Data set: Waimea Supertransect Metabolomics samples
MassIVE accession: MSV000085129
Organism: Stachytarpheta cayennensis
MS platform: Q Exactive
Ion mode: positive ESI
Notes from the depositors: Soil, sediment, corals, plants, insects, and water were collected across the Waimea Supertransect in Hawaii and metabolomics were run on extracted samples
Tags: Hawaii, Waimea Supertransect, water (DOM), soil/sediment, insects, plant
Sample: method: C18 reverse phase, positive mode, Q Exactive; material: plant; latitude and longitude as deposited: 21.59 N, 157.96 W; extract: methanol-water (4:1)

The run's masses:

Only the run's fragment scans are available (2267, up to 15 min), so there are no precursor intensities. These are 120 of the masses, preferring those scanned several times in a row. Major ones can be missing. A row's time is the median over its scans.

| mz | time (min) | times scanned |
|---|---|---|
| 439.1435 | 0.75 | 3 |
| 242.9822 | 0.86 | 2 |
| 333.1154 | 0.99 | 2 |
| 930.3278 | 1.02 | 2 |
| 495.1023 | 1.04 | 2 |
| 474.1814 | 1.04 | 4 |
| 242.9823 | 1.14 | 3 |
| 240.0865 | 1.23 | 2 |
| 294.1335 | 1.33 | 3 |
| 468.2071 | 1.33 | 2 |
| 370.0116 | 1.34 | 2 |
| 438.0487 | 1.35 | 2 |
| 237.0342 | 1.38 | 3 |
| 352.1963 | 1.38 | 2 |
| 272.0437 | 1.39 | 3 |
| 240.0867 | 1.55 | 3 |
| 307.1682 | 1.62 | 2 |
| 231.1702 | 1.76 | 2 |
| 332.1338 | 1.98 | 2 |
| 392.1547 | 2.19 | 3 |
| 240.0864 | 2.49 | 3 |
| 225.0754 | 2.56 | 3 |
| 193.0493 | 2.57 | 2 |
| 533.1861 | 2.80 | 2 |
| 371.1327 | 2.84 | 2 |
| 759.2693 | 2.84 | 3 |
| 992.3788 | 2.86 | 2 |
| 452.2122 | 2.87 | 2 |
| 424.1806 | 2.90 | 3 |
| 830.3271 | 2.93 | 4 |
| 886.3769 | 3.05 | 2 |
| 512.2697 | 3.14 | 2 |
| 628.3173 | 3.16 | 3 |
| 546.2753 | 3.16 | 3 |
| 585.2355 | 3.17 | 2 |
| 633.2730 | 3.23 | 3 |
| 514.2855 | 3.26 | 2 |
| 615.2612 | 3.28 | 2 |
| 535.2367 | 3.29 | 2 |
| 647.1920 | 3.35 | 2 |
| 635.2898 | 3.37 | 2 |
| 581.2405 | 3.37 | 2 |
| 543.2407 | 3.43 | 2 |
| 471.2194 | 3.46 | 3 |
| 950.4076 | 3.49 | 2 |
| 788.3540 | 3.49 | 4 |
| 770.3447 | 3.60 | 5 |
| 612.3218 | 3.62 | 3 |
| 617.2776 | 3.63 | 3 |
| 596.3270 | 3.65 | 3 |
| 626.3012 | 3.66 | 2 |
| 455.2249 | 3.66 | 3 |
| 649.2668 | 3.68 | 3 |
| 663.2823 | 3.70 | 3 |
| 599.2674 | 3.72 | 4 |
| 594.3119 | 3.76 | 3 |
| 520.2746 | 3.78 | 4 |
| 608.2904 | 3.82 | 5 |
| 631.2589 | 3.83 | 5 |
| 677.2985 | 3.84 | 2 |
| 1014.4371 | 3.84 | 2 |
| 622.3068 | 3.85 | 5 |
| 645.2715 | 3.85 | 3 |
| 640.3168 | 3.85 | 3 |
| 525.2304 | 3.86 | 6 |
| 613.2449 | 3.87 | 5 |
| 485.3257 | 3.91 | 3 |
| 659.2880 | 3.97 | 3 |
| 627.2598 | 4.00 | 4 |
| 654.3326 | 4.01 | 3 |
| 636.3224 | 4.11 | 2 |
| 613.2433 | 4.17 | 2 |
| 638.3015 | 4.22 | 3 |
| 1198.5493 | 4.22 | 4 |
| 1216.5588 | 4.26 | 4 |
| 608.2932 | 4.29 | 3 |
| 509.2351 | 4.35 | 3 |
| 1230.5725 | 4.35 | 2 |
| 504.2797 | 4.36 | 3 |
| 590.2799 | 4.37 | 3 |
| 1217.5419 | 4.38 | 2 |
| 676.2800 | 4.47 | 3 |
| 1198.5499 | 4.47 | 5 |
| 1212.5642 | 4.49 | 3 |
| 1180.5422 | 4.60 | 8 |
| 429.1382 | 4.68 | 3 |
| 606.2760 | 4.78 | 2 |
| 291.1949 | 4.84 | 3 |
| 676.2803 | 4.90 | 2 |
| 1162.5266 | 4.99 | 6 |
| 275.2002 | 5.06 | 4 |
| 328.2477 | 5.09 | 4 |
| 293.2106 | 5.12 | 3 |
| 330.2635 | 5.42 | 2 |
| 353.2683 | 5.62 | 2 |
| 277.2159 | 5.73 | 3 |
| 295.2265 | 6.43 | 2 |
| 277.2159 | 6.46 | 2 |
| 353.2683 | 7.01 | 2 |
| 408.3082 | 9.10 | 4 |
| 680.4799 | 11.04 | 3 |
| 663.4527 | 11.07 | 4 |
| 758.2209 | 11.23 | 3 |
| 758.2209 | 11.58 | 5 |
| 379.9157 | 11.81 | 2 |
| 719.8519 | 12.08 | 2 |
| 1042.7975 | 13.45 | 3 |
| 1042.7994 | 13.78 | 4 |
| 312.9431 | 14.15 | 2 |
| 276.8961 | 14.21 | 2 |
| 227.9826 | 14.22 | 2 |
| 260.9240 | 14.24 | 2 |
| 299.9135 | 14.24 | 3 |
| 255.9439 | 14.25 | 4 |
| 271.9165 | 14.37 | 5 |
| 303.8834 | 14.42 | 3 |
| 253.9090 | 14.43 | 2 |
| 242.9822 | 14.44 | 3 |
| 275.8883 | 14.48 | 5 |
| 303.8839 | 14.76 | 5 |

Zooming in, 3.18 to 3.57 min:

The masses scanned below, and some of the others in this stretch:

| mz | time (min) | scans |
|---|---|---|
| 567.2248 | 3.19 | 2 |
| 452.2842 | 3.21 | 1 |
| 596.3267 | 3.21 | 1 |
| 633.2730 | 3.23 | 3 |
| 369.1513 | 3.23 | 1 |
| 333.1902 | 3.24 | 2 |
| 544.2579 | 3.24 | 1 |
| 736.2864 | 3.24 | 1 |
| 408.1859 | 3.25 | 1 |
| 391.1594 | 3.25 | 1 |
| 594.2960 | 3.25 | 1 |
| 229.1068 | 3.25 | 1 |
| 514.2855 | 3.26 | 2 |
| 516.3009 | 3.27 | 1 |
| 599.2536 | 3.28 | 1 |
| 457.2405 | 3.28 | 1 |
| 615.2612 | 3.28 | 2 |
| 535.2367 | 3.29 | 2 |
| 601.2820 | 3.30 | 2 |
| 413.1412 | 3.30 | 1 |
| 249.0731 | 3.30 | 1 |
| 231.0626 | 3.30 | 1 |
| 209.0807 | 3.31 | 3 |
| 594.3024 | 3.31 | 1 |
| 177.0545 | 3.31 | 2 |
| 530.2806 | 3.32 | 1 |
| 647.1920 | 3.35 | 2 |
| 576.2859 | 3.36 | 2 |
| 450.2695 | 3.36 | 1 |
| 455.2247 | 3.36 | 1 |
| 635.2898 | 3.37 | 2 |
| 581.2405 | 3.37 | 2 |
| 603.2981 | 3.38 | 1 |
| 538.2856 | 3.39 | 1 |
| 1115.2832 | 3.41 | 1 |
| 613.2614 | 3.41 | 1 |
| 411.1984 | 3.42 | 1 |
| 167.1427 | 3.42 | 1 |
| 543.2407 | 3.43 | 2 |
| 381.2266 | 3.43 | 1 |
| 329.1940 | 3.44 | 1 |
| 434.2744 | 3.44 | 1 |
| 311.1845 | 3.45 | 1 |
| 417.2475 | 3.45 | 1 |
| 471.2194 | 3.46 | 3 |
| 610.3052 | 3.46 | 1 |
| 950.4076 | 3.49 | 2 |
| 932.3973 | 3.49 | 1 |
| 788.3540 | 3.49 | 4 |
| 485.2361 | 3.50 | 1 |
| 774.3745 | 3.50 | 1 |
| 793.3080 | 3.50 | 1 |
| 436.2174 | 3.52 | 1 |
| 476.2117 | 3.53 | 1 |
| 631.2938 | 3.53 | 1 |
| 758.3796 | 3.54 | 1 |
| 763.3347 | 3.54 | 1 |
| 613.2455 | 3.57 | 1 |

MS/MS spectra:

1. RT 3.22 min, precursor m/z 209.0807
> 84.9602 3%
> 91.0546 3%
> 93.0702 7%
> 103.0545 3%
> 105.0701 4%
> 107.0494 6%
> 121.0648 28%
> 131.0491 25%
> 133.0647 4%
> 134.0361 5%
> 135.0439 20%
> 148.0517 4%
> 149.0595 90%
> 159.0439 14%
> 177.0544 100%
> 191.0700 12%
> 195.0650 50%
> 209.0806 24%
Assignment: Composition C11H13O4+; not identified further.
Peak assignments: 209.0806 C11H13O4+ precursor; 195.0650 C10H11O4+ loss of CH2; 191.0700 C11H11O3+ loss of H2O; 177.0544 C10H9O3+ loss of CH4O; 159.0439 C10H7O2+; 149.0595 C9H9O2+ loss of C2H4O2; 135.0439 C8H7O2+ loss of C3H6O2; 133.0647 C9H9O+ loss of C2H4O3; 131.0491 C9H7O+ loss of C2H6O3; 121.0648 C8H9O+ loss of C3H4O3; 107.0494 C7H7O+; 93.0702 C7H9+

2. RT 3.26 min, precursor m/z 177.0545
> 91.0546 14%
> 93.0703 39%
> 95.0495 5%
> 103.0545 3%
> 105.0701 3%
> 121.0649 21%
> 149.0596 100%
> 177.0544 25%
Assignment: Composition C10H9O3+; not identified further. Likely class: Benzofurans.
Peak assignments: 177.0544 C10H9O3+ precursor; 149.0596 C9H9O2+ loss of CO; 121.0649 C8H9O+ loss of C2O2; 95.0495 C6H7O+ loss of C4H2O2; 93.0703 C7H9+ loss of C3O3; 91.0546 C7H7+ loss of C3H2O3

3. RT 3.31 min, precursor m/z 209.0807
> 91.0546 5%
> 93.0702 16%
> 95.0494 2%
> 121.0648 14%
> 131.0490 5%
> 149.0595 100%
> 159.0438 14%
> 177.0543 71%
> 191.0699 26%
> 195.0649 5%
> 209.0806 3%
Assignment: Composition C11H13O4+; not identified further.
Peak assignments: 209.0806 C11H13O4+ precursor; 195.0649 C10H11O4+ loss of CH2; 191.0699 C11H11O3+ loss of H2O; 177.0543 C10H9O3+ loss of CH4O; 159.0438 C10H7O2+; 149.0595 C9H9O2+ loss of C2H4O2; 131.0490 C9H7O+ loss of C2H6O3; 121.0648 C8H9O+ loss of C3H4O3; 93.0702 C7H9+; 91.0546 C7H7+

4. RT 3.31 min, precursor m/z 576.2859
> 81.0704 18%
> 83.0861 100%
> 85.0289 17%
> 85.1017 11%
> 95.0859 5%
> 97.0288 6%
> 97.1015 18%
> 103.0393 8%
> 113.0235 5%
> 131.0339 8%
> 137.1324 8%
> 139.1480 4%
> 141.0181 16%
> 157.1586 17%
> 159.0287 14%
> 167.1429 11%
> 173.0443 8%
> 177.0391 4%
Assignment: C23H46NO15+; most likely C23H42O15 as [M+NH4]+. No structure assigned.
Peak assignments: 177.0391 C6H9O6+; 173.0443 C7H9O5+; 167.1429 C11H19O+; 159.0287 C6H7O5+; 157.1586 C10H21O+; 141.0181 C6H5O4+; 139.1480 C10H19+; 137.1324 C10H17+; 131.0339 C5H7O4+; 113.0235 C5H5O3+; 103.0393 C4H7O3+; 97.1015 C7H13+; 97.0288 C5H5O2+; 95.0859 C7H11+; 85.1017 C6H13+; 85.0289 C4H5O2+; 83.0861 C6H11+; 81.0704 C6H9+

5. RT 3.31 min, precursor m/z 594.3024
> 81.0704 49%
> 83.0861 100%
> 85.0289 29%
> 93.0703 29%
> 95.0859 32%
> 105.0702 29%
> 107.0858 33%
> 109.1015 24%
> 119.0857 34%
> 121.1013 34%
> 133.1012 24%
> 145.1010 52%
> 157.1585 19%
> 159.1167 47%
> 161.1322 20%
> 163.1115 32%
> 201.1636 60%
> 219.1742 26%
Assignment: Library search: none. Formula candidates: C27H49NO11P+ 0.26; C29H44N3O10+ 0.09. Small ions: 163.1115 C11H15O+, 161.1322 C12H17+, 159.1167 C12H15+, 157.1585 C10H21O+, 145.1010 C11H13+, 133.1012 C10H13+, 121.1013 C9H13+, 119.0857 C9H11+, 109.1015 C8H13+, 107.0858 C8H11+, 105.0702 C8H9+, 95.0859 C7H11+, 93.0703 C7H9+, 85.0289 C4H5O2+, 83.0861 C6H11+, 81.0704 C6H9+.

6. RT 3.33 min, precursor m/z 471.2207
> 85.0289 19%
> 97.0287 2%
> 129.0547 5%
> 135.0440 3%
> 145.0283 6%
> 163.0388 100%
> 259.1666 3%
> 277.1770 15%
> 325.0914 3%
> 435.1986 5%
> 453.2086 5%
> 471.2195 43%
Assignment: C21H36NaO10+; most likely C21H36O10 as [M+Na]+. No structure assigned. A better scan would help confirm this.
Peak assignments: 471.2195 C21H36NaO10+ precursor; 453.2086 C21H34NaO9+ loss of H2O; 277.1770 C15H26NaO3+; 163.0388 C9H7O3+; 145.0283 C9H5O2+; 129.0547 C6H9O3+; 85.0289 C4H5O2+

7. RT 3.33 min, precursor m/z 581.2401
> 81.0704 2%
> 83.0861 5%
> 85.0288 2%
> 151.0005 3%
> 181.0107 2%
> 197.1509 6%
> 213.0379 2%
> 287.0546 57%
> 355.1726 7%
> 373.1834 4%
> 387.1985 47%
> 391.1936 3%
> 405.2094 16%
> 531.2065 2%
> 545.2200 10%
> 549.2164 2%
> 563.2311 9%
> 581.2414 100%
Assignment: Appears at about the same time as scan 4, and the two masses fit one molecule, C23H42O15, as [M+NH4]+ there and [M+Na]+ here. That would make the ion C23H42NaO15+.
Peak assignments: 581.2414 C23H42NaO15+ precursor; 563.2311 C23H40NaO14+ loss of H2O; 405.2094 C17H34NaO9+; 391.1936 C16H32NaO9+; 387.1985 C17H32NaO8+; 373.1834 C16H30NaO8+; 355.1726 C16H28NaO7+; 287.0546 C15H11O6+; 213.0379 C7H10NaO6+; 197.1509 C10H22NaO2+; 151.0005 C5H4NaO4+; 83.0861 C6H11+

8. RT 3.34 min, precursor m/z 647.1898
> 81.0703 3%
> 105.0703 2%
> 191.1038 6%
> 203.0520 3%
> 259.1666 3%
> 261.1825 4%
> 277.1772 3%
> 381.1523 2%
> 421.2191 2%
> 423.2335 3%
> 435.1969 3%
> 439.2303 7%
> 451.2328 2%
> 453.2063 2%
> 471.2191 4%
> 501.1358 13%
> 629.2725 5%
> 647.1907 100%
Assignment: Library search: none. Formula: undetermined. Small ions: 105.0703 C8H9+, 81.0703 C6H9+.

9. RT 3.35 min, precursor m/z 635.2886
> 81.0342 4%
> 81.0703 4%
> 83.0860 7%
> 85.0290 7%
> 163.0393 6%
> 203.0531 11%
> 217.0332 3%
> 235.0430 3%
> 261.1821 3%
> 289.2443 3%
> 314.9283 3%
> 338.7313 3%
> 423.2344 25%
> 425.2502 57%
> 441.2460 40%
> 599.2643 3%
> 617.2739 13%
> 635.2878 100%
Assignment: Ion formula probably C27H48NaO15+. Another ion of the same compound would help confirm this.
Peak assignments: 635.2878 C27H48NaO15+ precursor; 441.2460 C21H38NaO8+; 425.2502 C21H38NaO7+; 261.1821 C15H26NaO2+; 235.0430 C6H12NaO8+; 203.0531 C6H12NaO6+; 163.0393 C9H7O3+; 85.0290 C4H5O2+; 83.0860 C6H11+; 81.0703 C6H9+; 81.0342 C5H5O+

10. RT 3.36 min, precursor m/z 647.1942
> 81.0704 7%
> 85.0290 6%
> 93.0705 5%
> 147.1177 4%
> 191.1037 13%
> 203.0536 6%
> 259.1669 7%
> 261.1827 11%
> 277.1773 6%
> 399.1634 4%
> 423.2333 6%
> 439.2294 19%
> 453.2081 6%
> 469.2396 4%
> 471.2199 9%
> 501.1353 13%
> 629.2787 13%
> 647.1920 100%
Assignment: Ion formula probably C29H36NaO15+. A better scan would help confirm this.
Peak assignments: 647.1920 C29H36NaO15+ precursor; 399.1634 C17H28NaO9+; 277.1773 C15H26NaO3+; 261.1827 C15H26NaO2+; 259.1669 C15H24NaO2+; 203.0536 C6H12NaO6+; 191.1037 C10H16NaO2+; 147.1177 C11H15+; 93.0705 C7H9+; 85.0290 C4H5O2+; 81.0704 C6H9+

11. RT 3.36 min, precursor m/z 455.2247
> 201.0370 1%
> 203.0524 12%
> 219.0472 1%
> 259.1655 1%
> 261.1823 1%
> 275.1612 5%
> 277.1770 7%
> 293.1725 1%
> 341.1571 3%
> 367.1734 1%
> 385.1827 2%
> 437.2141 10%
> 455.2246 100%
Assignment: C21H36NaO9+; most likely C21H36O9 as [M+Na]+. No structure assigned.
Peak assignments: 455.2246 C21H36NaO9+ precursor; 437.2141 C21H34NaO8+ loss of H2O; 385.1827 C17H30NaO8+ loss of C4H6O; 367.1734 C17H28NaO7+ loss of C4H8O2; 341.1571 C15H26NaO7+; 293.1725 C15H26NaO4+; 277.1770 C15H26NaO3+; 275.1612 C15H24NaO3+; 261.1823 C15H26NaO2+; 219.0472 C6H12NaO7+; 203.0524 C6H12NaO6+; 201.0370 C6H10NaO6+

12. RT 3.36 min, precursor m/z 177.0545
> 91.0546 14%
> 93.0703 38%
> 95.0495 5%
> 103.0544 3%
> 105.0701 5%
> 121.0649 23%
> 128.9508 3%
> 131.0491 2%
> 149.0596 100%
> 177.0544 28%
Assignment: Composition C10H9O3+; not identified further.
Peak assignments: 177.0544 C10H9O3+ precursor; 149.0596 C9H9O2+ loss of CO; 121.0649 C8H9O+ loss of C2O2; 105.0701 C8H9+ loss of C2O3; 95.0495 C6H7O+ loss of C4H2O2; 93.0703 C7H9+ loss of C3O3; 91.0546 C7H7+ loss of C3H2O3

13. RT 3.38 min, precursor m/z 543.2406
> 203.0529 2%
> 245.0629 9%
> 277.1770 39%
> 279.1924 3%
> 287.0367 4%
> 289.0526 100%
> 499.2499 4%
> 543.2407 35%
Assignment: C24H40NaO12+; most likely C24H40O12 as [M+Na]+. No structure assigned.
Peak assignments: 543.2407 C24H40NaO12+ precursor; 289.0526 C9H14NaO9+; 277.1770 C15H26NaO3+; 245.0629 C8H14NaO7+

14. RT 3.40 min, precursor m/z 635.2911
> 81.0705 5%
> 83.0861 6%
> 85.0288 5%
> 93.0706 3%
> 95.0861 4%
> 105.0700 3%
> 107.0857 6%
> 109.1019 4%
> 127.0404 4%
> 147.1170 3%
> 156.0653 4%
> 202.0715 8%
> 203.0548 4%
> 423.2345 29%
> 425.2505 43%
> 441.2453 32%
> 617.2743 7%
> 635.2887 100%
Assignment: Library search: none. Formula: undetermined. Small ions: 156.0653 C7H10NO3+, 147.1170 C11H15+, 107.0857 C8H11+, 105.0700 C8H9+, 95.0861 C7H11+, 85.0288 C4H5O2+, 83.0861 C6H11+.

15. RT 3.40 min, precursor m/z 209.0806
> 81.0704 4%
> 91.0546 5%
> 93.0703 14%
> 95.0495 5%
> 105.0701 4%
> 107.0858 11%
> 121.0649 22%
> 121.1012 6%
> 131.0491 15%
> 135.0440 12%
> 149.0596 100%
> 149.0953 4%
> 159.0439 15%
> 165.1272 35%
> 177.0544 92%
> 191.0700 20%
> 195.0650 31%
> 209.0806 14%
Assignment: Composition C11H13O4+; not identified further.
Peak assignments: 209.0806 C11H13O4+ precursor; 195.0650 C10H11O4+ loss of CH2; 191.0700 C11H11O3+ loss of H2O; 177.0544 C10H9O3+ loss of CH4O; 159.0439 C10H7O2+; 149.0596 C9H9O2+ loss of C2H4O2; 135.0440 C8H7O2+ loss of C3H6O2; 131.0491 C9H7O+ loss of C2H6O3; 121.1012 C9H13+ loss of C2O4; 121.0649 C8H9O+ loss of C3H4O3; 107.0858 C8H11+; 105.0701 C8H9+; 95.0495 C6H7O+; 93.0703 C7H9+; 91.0546 C7H7+; 81.0704 C6H9+

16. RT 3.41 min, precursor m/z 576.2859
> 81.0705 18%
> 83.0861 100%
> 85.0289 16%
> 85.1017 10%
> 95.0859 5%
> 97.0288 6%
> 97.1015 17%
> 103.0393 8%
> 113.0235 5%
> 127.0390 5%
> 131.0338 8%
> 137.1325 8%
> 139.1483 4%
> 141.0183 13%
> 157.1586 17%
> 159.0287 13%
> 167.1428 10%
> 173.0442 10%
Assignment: C23H46NO15+; most likely C23H42O15 as [M+NH4]+. No structure assigned.
Peak assignments: 173.0442 C7H9O5+; 167.1428 C11H19O+; 159.0287 C6H7O5+; 157.1586 C10H21O+; 141.0183 C6H5O4+; 139.1483 C10H19+; 137.1325 C10H17+; 131.0338 C5H7O4+; 127.0390 C6H7O3+; 113.0235 C5H5O3+; 103.0393 C4H7O3+; 97.1015 C7H13+; 97.0288 C5H5O2+; 95.0859 C7H11+; 85.1017 C6H13+; 85.0289 C4H5O2+; 83.0861 C6H11+; 81.0705 C6H9+

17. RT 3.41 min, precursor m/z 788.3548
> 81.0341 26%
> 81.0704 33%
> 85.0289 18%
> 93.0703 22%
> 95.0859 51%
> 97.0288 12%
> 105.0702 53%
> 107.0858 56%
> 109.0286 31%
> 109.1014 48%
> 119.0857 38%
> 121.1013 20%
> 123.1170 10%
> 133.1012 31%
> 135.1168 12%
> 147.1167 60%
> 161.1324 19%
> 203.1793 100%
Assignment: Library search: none. Formula: undetermined. Small ions: 161.1324 C12H17+, 147.1167 C11H15+, 135.1168 C10H15+, 133.1012 C10H13+, 123.1170 C9H15+, 121.1013 C9H13+, 119.0857 C9H11+, 109.1014 C8H13+, 109.0286 C6H5O2+, 107.0858 C8H11+, 105.0702 C8H9+, 97.0288 C5H5O2+, 95.0859 C7H11+, 93.0703 C7H9+, 85.0289 C4H5O2+, 81.0704 C6H9+.

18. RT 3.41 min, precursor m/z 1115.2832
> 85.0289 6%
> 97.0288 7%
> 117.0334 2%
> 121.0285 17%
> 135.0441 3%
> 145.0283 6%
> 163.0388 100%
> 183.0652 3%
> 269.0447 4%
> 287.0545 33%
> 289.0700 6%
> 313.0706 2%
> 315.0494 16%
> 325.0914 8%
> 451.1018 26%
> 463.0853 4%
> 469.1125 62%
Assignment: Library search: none. Formula: undetermined. Small ions: 97.0288 C5H5O2+, 85.0289 C4H5O2+.

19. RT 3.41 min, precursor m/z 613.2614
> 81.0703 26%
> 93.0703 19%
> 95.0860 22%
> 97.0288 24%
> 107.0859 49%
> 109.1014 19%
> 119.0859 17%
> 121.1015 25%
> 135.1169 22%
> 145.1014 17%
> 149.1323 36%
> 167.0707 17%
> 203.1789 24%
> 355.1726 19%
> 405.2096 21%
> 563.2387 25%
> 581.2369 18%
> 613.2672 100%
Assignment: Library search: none. Formula: undetermined. Mass differences fit CH4O to 581.2369. Small ions: 167.0707 C9H11O3+, 149.1323 C11H17+, 145.1014 C11H13+, 135.1169 C10H15+, 121.1015 C9H13+, 119.0859 C9H11+, 109.1014 C8H13+, 107.0859 C8H11+, 97.0288 C5H5O2+, 95.0860 C7H11+, 93.0703 C7H9+, 81.0703 C6H9+.

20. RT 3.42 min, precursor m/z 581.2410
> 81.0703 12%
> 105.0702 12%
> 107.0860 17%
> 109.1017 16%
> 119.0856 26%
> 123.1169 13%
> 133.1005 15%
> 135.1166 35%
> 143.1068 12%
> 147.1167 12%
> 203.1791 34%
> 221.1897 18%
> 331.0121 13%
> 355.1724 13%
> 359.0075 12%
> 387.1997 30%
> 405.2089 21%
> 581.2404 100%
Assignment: Comes out with scan 4, and the two masses fit one molecule, C23H42O15, as [M+NH4]+ there and [M+Na]+ here. The ion is then C23H42NaO15+.
Peak assignments: 581.2404 C23H42NaO15+ precursor; 405.2089 C17H34NaO9+; 387.1997 C17H32NaO8+; 355.1724 C16H28NaO7+; 221.1897 C15H25O+; 203.1791 C15H23+; 147.1167 C11H15+; 143.1068 C8H15O2+; 135.1166 C10H15+; 133.1005 C10H13+; 123.1169 C9H15+; 119.0856 C9H11+; 109.1017 C8H13+; 107.0860 C8H11+; 105.0702 C8H9+; 81.0703 C6H9+

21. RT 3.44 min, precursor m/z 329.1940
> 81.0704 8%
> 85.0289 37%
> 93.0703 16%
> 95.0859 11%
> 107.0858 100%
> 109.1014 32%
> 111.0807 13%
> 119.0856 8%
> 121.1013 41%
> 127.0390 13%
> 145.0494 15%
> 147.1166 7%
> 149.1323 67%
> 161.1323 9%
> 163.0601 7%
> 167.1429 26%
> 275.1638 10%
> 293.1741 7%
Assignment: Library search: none. Formula: undetermined. Small ions: 167.1429 C11H19O+, 163.0601 C6H11O5+, 161.1323 C12H17+, 149.1323 C11H17+, 147.1166 C11H15+, 145.0494 C6H9O4+, 127.0390 C6H7O3+, 121.1013 C9H13+, 119.0856 C9H11+, 111.0807 C7H11O+, 109.1014 C8H13+, 107.0858 C8H11+, 95.0859 C7H11+, 93.0703 C7H9+, 85.0289 C4H5O2+, 81.0704 C6H9+.

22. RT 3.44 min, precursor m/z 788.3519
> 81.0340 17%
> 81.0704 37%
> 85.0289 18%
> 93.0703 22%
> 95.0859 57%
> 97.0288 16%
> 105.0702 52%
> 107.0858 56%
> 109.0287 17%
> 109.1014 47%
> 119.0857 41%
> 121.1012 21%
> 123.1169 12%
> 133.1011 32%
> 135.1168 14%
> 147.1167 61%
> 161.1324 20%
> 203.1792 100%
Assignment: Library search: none. Formula: undetermined. Small ions: 161.1324 C12H17+, 147.1167 C11H15+, 135.1168 C10H15+, 133.1011 C10H13+, 123.1169 C9H15+, 121.1012 C9H13+, 119.0857 C9H11+, 109.1014 C8H13+, 109.0287 C6H5O2+, 107.0858 C8H11+, 105.0702 C8H9+, 97.0288 C5H5O2+, 95.0859 C7H11+, 93.0703 C7H9+, 85.0289 C4H5O2+, 81.0704 C6H9+, 81.0340 C5H5O+.

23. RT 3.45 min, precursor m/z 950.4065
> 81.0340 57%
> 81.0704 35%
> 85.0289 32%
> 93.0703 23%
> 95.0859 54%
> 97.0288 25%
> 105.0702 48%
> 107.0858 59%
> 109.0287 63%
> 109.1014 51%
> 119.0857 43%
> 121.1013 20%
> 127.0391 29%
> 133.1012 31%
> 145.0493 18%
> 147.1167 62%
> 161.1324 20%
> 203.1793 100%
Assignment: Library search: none. Formula: undetermined. Small ions: 161.1324 C12H17+, 147.1167 C11H15+, 133.1012 C10H13+, 127.0391 C6H7O3+, 121.1013 C9H13+, 119.0857 C9H11+, 109.1014 C8H13+, 109.0287 C6H5O2+, 107.0858 C8H11+, 105.0702 C8H9+, 97.0288 C5H5O2+, 95.0859 C7H11+, 93.0703 C7H9+, 85.0289 C4H5O2+, 81.0704 C6H9+, 81.0340 C5H5O+.

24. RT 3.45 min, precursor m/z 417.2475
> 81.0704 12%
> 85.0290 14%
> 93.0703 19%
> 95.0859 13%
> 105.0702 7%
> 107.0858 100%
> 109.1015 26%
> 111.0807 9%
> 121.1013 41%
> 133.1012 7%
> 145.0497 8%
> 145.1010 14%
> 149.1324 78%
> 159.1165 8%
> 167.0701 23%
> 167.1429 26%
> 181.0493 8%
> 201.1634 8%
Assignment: Ion formula probably C21H37O8+.
Peak assignments: 201.1634 C15H21+; 181.0493 C9H9O4+; 167.1429 C11H19O+; 167.0701 C9H11O3+; 159.1165 C12H15+; 149.1324 C11H17+; 145.1010 C11H13+; 145.0497 C6H9O4+; 133.1012 C10H13+; 121.1013 C9H13+; 111.0807 C7H11O+; 109.1015 C8H13+; 107.0858 C8H11+; 105.0702 C8H9+; 95.0859 C7H11+; 93.0703 C7H9+; 85.0290 C4H5O2+; 81.0704 C6H9+

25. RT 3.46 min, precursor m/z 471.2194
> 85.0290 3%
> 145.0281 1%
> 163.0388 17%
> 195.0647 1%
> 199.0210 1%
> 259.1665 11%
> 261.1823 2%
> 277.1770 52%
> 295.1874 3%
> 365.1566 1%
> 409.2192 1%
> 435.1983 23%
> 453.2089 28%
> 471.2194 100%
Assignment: C21H36NaO10+; most likely C21H36O10 as [M+Na]+. No structure assigned.
Peak assignments: 471.2194 C21H36NaO10+ precursor; 453.2089 C21H34NaO9+ loss of H2O; 295.1874 C15H28NaO4+; 277.1770 C15H26NaO3+; 261.1823 C15H26NaO2+; 259.1665 C15H24NaO2+; 163.0388 C9H7O3+; 85.0290 C4H5O2+

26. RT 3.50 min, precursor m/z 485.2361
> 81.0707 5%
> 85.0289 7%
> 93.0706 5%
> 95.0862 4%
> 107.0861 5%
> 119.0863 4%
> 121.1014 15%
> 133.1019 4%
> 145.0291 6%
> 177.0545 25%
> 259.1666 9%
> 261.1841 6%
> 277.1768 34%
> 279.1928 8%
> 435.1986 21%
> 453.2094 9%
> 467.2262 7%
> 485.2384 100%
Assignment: Ion formula probably C24H37O10+. A better scan would help confirm this.

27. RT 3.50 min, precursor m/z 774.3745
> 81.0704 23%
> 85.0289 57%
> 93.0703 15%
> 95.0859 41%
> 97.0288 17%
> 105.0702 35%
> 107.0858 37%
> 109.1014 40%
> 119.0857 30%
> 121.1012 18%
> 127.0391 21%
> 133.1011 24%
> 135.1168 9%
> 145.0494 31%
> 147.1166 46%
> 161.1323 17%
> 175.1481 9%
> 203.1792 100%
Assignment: Ion formula probably C33H60NO19+. Another ion of the same compound would help confirm this.
Peak assignments: 203.1792 C15H23+; 175.1481 C13H19+; 161.1323 C12H17+; 147.1166 C11H15+; 145.0494 C6H9O4+; 135.1168 C10H15+; 133.1011 C10H13+; 127.0391 C6H7O3+; 121.1012 C9H13+; 119.0857 C9H11+; 109.1014 C8H13+; 107.0858 C8H11+; 105.0702 C8H9+; 97.0288 C5H5O2+; 95.0859 C7H11+; 93.0703 C7H9+; 85.0289 C4H5O2+; 81.0704 C6H9+

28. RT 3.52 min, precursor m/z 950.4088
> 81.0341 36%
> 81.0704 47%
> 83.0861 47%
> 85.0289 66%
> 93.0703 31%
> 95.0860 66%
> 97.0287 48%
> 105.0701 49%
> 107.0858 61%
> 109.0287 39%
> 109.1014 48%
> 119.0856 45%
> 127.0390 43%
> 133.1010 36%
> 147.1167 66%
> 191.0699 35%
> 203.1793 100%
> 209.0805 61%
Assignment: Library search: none. Formula: undetermined. Small ions: 147.1167 C11H15+, 133.1010 C10H13+, 127.0390 C6H7O3+, 119.0856 C9H11+, 109.1014 C8H13+, 109.0287 C6H5O2+, 107.0858 C8H11+, 105.0701 C8H9+, 97.0287 C5H5O2+, 95.0860 C7H11+, 93.0703 C7H9+, 85.0289 C4H5O2+, 83.0861 C6H11+, 81.0704 C6H9+.

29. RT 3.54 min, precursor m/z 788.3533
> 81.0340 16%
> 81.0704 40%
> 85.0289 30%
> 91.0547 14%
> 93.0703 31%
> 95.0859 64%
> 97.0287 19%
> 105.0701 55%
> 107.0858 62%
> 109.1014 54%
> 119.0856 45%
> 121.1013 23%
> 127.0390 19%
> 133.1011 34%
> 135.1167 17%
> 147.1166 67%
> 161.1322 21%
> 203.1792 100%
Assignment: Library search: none. Formula: undetermined. Small ions: 161.1322 C12H17+, 147.1166 C11H15+, 135.1167 C10H15+, 133.1011 C10H13+, 127.0390 C6H7O3+, 121.1013 C9H13+, 119.0856 C9H11+, 109.1014 C8H13+, 107.0858 C8H11+, 105.0701 C8H9+, 97.0287 C5H5O2+, 95.0859 C7H11+, 93.0703 C7H9+, 91.0547 C7H7+, 85.0289 C4H5O2+, 81.0704 C6H9+, 81.0340 C5H5O+.

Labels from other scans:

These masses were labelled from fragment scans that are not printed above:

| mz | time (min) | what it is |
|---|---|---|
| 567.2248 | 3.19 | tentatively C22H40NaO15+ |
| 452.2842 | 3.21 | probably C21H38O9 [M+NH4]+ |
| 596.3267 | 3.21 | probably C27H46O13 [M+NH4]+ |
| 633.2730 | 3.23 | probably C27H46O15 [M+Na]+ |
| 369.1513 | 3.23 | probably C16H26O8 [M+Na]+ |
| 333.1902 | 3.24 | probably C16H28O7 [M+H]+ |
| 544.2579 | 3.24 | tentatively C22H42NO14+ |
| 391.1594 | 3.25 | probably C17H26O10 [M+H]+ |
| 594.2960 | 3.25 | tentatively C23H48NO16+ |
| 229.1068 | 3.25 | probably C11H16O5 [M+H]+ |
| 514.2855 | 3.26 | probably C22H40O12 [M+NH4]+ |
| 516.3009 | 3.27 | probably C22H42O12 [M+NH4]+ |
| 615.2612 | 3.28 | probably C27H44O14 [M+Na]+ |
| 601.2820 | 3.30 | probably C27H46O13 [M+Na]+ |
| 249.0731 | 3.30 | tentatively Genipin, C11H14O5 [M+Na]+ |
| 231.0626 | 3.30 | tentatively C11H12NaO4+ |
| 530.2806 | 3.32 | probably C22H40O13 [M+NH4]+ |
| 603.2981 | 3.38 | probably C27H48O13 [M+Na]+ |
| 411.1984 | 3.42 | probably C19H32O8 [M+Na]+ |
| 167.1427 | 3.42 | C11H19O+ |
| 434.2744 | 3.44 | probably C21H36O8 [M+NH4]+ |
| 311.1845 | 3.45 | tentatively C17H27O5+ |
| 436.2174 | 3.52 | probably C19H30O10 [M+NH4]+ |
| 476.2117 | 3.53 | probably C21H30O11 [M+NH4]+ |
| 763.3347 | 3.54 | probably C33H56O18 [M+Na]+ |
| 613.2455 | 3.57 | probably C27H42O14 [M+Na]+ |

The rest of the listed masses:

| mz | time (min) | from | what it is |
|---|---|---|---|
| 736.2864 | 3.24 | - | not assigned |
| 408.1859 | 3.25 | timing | probably [M+NH4]+ of the molecule that gives 391.1594 (C17H26O10) |
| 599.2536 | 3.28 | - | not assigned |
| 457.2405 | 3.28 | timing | probably [M+Na]+ of the molecule that gives 452.2842 (C21H38O9) |
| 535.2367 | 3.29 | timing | probably [M+Na]+ of the molecule that gives 530.2806 (C22H40O13) |
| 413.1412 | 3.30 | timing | probably [M+Na]+ of the molecule that gives 391.1594 (C17H26O10) |
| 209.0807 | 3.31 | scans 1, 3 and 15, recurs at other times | C11H13O4+ (perhaps background, or a peak's tail) |
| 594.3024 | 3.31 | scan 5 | not assigned |
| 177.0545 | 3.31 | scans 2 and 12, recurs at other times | C10H9O3+ (perhaps background, or a peak's tail) |
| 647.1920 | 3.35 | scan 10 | tentatively C29H36NaO15+ |
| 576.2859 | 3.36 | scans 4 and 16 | probably C23H42O15 [M+NH4]+ |
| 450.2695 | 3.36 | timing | probably [M+NH4]+ of the molecule that gives 455.2247 (C21H36O9) |
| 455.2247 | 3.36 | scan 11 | probably C21H36O9 [M+Na]+ |
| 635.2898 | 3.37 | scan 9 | tentatively C27H48NaO15+ |
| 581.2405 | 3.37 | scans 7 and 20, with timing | probably [M+Na]+ of the molecule that gives 576.2859 (C23H42O15) |
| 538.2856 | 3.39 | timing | probably [M+NH4]+ of the molecule that gives 543.2407 (C24H40O12) |
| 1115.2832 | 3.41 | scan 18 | not assigned |
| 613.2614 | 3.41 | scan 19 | not assigned |
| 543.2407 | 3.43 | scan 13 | probably C24H40O12 [M+Na]+ |
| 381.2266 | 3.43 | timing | probably [M+H-2H2O]+ of the molecule that gives 434.2744 (C21H36O8) |
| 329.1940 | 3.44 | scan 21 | not assigned |
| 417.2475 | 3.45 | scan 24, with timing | probably [M+H]+ of the molecule that gives 434.2744 (C21H36O8) |
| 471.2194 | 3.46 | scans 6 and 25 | probably C21H36O10 [M+Na]+ |
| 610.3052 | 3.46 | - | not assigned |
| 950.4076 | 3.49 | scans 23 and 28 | not assigned |
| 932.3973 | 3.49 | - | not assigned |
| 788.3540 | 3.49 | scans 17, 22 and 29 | not assigned |
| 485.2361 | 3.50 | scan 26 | tentatively C24H37O10+ |
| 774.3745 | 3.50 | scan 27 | tentatively C33H60NO19+ |
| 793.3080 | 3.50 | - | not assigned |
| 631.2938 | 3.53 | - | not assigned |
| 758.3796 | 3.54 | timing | probably [M+NH4]+ of the molecule that gives 763.3347 (C33H56O18) |

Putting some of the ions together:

- At 3.21 min, 2 masses probably come from one molecule, C21H38O9: 452.2842 [M+NH4]+ and 457.2405 [M+Na]+.
- At 3.25 min, 3 masses probably come from one molecule, C17H26O10: 391.1594 [M+H]+, 413.1412 [M+Na]+ and 408.1859 [M+NH4]+.
- At 3.32 min, 2 masses probably come from one molecule, C22H40O13: 530.2806 [M+NH4]+ and 535.2367 [M+Na]+.
- At 3.36 min, 2 masses probably come from one molecule, C23H42O15: 576.2859 [M+NH4]+ and 581.2405 [M+Na]+.
- At 3.36 min, 2 masses probably come from one molecule, C21H36O9: 455.2247 [M+Na]+ and 450.2695 [M+NH4]+.
- At 3.43 min, 2 masses probably come from one molecule, C24H40O12: 543.2407 [M+Na]+ and 538.2856 [M+NH4]+.
- At 3.44 min, 3 masses probably come from one molecule, C21H36O8: 434.2744 [M+NH4]+, 417.2475 [M+H]+ and 381.2266 [M+H-2H2O]+.
- At 3.54 min, 2 masses probably come from one molecule, C33H56O18: 763.3347 [M+Na]+ and 758.3796 [M+NH4]+.